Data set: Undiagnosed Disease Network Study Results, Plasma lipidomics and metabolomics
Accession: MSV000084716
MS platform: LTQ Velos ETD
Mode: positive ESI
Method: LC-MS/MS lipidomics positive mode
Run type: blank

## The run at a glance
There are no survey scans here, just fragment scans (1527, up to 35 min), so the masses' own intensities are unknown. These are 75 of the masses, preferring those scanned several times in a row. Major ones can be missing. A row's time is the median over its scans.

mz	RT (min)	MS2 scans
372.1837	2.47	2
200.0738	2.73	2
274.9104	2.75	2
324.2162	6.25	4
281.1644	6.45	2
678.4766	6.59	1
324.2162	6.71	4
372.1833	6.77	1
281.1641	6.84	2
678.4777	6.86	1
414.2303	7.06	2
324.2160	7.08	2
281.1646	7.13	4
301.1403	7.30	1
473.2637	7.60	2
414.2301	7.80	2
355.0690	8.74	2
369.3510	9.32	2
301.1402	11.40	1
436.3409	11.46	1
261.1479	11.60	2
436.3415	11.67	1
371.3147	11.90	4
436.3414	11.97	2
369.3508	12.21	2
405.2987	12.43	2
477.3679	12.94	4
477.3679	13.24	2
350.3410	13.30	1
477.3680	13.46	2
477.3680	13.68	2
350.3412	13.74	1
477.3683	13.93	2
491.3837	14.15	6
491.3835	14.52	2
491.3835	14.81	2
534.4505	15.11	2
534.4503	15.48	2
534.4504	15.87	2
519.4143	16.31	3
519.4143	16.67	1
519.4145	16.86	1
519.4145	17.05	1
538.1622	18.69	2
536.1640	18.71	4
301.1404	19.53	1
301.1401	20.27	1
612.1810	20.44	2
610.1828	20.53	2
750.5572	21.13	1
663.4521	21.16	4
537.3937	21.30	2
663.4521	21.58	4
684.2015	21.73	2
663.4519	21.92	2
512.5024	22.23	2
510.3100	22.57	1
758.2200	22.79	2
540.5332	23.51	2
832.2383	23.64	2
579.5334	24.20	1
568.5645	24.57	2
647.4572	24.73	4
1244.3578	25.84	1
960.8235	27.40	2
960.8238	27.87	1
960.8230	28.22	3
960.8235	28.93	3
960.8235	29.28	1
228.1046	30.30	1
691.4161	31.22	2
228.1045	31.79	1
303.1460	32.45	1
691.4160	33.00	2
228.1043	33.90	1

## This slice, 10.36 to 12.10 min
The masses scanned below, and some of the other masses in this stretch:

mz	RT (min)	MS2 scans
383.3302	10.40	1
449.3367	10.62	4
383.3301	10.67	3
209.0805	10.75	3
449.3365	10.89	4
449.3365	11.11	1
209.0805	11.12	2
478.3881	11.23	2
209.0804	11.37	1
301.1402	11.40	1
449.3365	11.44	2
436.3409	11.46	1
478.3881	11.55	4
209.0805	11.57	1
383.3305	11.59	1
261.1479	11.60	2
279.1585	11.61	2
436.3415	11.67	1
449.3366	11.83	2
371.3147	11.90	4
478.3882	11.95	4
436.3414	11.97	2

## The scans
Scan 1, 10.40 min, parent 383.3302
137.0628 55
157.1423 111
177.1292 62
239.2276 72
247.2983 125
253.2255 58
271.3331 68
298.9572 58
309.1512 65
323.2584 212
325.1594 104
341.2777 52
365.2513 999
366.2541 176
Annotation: Ion formula probably C27H43O+. This scan alone may not settle the call.

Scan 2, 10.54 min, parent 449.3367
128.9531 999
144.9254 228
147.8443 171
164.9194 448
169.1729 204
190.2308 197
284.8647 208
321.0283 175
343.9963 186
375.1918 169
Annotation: Ion formula probably C26H45N2O4+. This scan alone may not settle the call.

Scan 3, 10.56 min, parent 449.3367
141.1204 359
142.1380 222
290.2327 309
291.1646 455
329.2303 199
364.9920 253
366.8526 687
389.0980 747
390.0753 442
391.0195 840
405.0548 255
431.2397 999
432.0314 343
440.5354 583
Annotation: Ion formula probably C26H45N2O4+. This scan alone may not settle the call. Much of the strong signal is not assigned to this ion.

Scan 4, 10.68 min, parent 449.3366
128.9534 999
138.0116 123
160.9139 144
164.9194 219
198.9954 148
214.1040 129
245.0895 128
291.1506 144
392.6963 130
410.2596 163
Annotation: Ion formula probably C26H45N2O4+. This scan alone may not settle the call.

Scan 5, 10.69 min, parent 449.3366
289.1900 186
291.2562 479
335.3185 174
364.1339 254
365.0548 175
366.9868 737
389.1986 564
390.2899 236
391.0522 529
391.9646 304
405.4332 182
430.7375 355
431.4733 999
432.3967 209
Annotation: Ion formula probably C26H45N2O4+. This scan alone may not settle the call. Much of the strong signal is not assigned to this ion.

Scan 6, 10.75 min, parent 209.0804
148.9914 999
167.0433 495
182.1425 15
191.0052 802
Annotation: Ion formula probably C11H13O4+. This scan alone may not settle the call. Much of the strong signal is not assigned to this ion.

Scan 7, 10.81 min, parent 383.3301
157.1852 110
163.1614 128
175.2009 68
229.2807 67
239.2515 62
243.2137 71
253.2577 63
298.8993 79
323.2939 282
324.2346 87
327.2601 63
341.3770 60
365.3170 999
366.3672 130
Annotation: Ion formula probably C27H43O+.

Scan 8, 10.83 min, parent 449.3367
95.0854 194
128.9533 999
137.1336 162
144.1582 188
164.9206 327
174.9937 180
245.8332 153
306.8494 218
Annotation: Ion formula probably C26H45N2O4+. This scan alone may not settle the call.

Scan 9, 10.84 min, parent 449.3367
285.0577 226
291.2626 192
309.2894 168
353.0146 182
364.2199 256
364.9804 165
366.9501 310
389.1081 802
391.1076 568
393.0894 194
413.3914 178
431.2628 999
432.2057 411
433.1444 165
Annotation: Ion formula probably C26H45N2O4+. This scan alone may not settle the call. Much of the strong signal is not assigned to this ion.

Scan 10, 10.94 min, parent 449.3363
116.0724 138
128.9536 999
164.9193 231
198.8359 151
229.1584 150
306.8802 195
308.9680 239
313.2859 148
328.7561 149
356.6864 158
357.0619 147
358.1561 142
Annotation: Ion formula probably C26H45N2O4+. This scan alone may not settle the call.

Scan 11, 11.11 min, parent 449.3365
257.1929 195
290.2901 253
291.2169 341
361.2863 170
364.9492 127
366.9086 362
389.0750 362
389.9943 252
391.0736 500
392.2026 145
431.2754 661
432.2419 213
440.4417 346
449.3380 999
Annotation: Ion formula probably C26H45N2O4+. This scan alone may not settle the call. Much of the strong signal is not assigned to this ion.

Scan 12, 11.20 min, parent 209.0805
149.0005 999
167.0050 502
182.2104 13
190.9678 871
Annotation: The ion is C11H13O4+. This scan alone may not settle the call. Much of the strong signal is not assigned to this ion.

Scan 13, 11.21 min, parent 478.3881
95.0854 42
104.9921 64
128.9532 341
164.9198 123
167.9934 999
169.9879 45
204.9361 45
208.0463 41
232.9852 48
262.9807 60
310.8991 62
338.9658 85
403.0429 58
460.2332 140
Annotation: Ion formula probably C29H52NO4+. This scan alone may not settle the call. Much of the strong signal is not assigned to this ion.

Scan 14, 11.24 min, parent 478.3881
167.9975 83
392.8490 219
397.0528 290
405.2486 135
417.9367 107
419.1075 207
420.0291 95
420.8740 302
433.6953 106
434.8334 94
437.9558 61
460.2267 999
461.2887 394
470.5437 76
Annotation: Ion formula probably C29H52NO4+. This scan alone may not settle the call. Much of the strong signal is not assigned to this ion.

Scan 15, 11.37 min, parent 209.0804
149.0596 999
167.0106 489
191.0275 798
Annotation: Mass differences fit C2H4O2 to 149.0596. Ion C11H13O4+, likely [M+H]+ of C11H12O4; structure open. Much of the strong signal is not assigned to this ion.

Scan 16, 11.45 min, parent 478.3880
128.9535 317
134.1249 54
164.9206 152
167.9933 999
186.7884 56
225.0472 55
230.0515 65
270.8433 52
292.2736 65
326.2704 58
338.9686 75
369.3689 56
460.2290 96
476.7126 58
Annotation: Ion formula probably C29H52NO4+. This scan alone may not settle the call. Much of the strong signal is not assigned to this ion.

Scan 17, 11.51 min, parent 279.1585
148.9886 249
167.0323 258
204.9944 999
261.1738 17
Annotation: Ion formula probably C16H23O4+. Much of the strong signal is not assigned to this ion.

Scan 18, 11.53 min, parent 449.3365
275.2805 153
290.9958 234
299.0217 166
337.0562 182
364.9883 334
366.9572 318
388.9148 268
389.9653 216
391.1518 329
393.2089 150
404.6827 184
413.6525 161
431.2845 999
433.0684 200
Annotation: Ion formula probably C26H45N2O4+. This scan alone may not settle the call. Much of the strong signal is not assigned to this ion.

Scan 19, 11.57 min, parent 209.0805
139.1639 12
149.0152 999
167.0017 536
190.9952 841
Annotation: The ion is C11H13O4+. This scan alone may not settle the call. Much of the strong signal is not assigned to this ion.

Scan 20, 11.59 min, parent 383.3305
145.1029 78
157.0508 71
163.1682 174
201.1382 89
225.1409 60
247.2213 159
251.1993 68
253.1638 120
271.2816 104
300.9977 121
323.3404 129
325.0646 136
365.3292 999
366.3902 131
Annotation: Ion formula probably C27H43O+. This scan alone may not settle the call.

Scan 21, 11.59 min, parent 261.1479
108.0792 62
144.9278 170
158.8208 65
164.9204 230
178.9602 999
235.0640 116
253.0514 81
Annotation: Ion formula probably C16H21O3+. This scan alone may not settle the call.

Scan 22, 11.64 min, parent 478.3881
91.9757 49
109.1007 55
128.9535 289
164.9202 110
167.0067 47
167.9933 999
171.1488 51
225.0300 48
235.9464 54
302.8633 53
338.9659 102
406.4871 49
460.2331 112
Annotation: Ion formula probably C29H52NO4+. This scan alone may not settle the call. Much of the strong signal is not assigned to this ion.

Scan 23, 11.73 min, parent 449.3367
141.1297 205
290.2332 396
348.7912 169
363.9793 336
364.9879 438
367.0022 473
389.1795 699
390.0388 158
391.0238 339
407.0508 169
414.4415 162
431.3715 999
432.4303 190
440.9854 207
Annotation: The ion is C26H45N2O4+. This scan alone may not settle the call. Much of the strong signal is not assigned to this ion.

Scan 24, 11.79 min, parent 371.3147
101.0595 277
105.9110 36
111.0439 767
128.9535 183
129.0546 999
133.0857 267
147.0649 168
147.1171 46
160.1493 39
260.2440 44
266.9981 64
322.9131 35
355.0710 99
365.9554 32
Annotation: [M+H]+ of C22H42O4, probably Di(2-ethylhexyl) adipate, CCCCC(CC)COC(=O)CCCCC(=O)OCC(CC)CCCC. Class: Fatty Acyls.
Structure candidates for C22H42O4 [M+H]+, most likely first: 0.73 Di(2-ethylhexyl) adipate, CCCCC(CC)COC(=O)CCCCC(=O)OCC(CC)CCCC | 0.07 Dioctyl adipate, CCCCCCCCOC(=O)CCCCC(=O)OCCCCCCCC | 0.20 something else

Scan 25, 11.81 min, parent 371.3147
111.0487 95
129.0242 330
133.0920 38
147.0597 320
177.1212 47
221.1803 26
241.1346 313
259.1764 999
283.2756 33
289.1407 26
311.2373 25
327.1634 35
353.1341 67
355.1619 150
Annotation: Ion formula probably C22H43O4+. This scan alone may not settle the call. Much of the strong signal is not assigned to this ion.

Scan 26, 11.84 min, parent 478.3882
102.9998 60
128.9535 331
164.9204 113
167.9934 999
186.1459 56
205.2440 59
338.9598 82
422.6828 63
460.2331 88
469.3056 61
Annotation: Ion formula probably C29H52NO4+. This scan alone may not settle the call. Much of the strong signal is not assigned to this ion.

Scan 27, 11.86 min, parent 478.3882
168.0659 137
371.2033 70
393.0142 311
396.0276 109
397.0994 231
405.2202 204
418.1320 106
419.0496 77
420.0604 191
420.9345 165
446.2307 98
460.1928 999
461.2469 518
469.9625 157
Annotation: Ion formula probably C29H52NO4+. This scan alone may not settle the call. Much of the strong signal is not assigned to this ion.

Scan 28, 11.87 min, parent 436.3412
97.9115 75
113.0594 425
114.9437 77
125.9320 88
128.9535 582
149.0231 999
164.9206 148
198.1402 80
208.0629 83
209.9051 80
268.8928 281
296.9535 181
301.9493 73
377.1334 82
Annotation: Ion formula probably C26H46NO4+. Class: Benzene and substituted derivatives.

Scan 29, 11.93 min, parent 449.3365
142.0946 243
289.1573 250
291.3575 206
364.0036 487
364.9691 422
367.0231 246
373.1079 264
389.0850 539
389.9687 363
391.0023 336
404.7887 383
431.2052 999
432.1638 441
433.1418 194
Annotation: Ion formula probably C26H45N2O4+. This scan alone may not settle the call. Much of the strong signal is not assigned to this ion.

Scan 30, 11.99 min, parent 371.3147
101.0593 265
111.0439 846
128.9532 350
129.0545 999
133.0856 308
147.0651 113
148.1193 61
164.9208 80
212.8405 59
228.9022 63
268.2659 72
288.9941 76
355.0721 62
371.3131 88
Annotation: Tentatively Di(2-ethylhexyl) adipate, CCCCC(CC)COC(=O)CCCCC(=O)OCC(CC)CCCC (C22H42O4, [M+H]+). Class: Fatty Acyls.
Structure candidates for C22H42O4 [M+H]+, most likely first: 0.64 Di(2-ethylhexyl) adipate, CCCCC(CC)COC(=O)CCCCC(=O)OCC(CC)CCCC | 0.11 Dioctyl adipate, CCCCCCCCOC(=O)CCCCC(=O)OCCCCCCCC | 0.25 something else

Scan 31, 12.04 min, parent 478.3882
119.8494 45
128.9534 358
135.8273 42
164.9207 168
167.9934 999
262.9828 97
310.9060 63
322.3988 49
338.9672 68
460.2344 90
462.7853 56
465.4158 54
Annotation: Ion formula probably C29H52NO4+. This scan alone may not settle the call. Much of the strong signal is not assigned to this ion.

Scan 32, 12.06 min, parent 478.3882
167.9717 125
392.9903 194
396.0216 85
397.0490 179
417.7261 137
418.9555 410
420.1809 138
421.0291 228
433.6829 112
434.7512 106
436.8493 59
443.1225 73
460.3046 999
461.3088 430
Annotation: Ion formula probably C29H52NO4+. This scan alone may not settle the call. Much of the strong signal is not assigned to this ion.

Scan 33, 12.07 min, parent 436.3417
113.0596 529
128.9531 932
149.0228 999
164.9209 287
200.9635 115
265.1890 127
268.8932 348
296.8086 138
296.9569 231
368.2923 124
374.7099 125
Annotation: Ion formula probably C26H46NO4+. Much of the strong signal is not assigned to this ion.

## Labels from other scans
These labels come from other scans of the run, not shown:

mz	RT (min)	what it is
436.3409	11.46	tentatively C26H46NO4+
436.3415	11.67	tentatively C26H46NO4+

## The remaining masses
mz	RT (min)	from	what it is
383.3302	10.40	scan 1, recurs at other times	tentatively C27H43O+ (perhaps background, or a peak's tail)
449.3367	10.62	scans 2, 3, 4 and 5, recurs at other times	tentatively C26H45N2O4+ (perhaps background, or a peak's tail)
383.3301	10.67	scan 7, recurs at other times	tentatively C27H43O+ (perhaps background, or a peak's tail)
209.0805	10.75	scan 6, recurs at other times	tentatively C11H13O4+ (the spectrum may be mixed) (perhaps background, or a peak's tail)
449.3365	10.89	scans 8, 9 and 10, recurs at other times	tentatively C26H45N2O4+ (perhaps background, or a peak's tail)
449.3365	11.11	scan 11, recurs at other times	tentatively C26H45N2O4+ (the spectrum may be mixed) (perhaps background, or a peak's tail)
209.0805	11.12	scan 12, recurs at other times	probably C11H13O4+ (the spectrum may be mixed) (perhaps background, or a peak's tail)
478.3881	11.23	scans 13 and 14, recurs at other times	tentatively C29H52NO4+ (the spectrum may be mixed) (perhaps background, or a peak's tail)
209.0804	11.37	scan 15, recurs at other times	probably C11H12O4 [M+H]+ (the spectrum may be mixed) (perhaps background, or a peak's tail)
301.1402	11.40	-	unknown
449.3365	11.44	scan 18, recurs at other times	tentatively C26H45N2O4+ (the spectrum may be mixed) (perhaps background, or a peak's tail)
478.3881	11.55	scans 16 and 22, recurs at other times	tentatively C29H52NO4+ (the spectrum may be mixed) (perhaps background, or a peak's tail)
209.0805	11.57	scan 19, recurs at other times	probably C11H13O4+ (the spectrum may be mixed) (perhaps background, or a peak's tail)
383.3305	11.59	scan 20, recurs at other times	tentatively C27H43O+ (perhaps background, or a peak's tail)
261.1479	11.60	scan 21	tentatively C16H21O3+
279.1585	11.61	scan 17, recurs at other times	tentatively C16H23O4+ (the spectrum may be mixed) (perhaps background, or a peak's tail)
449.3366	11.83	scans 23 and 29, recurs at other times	probably C26H45N2O4+ (the spectrum may be mixed) (perhaps background, or a peak's tail)
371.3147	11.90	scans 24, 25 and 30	likely Di(2-ethylhexyl) adipate, C22H42O4 [M+H]+, usually a lab contaminant
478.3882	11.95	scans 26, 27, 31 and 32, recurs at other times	tentatively C29H52NO4+ (the spectrum may be mixed) (perhaps background, or a peak's tail)
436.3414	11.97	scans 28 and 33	tentatively C26H46NO4+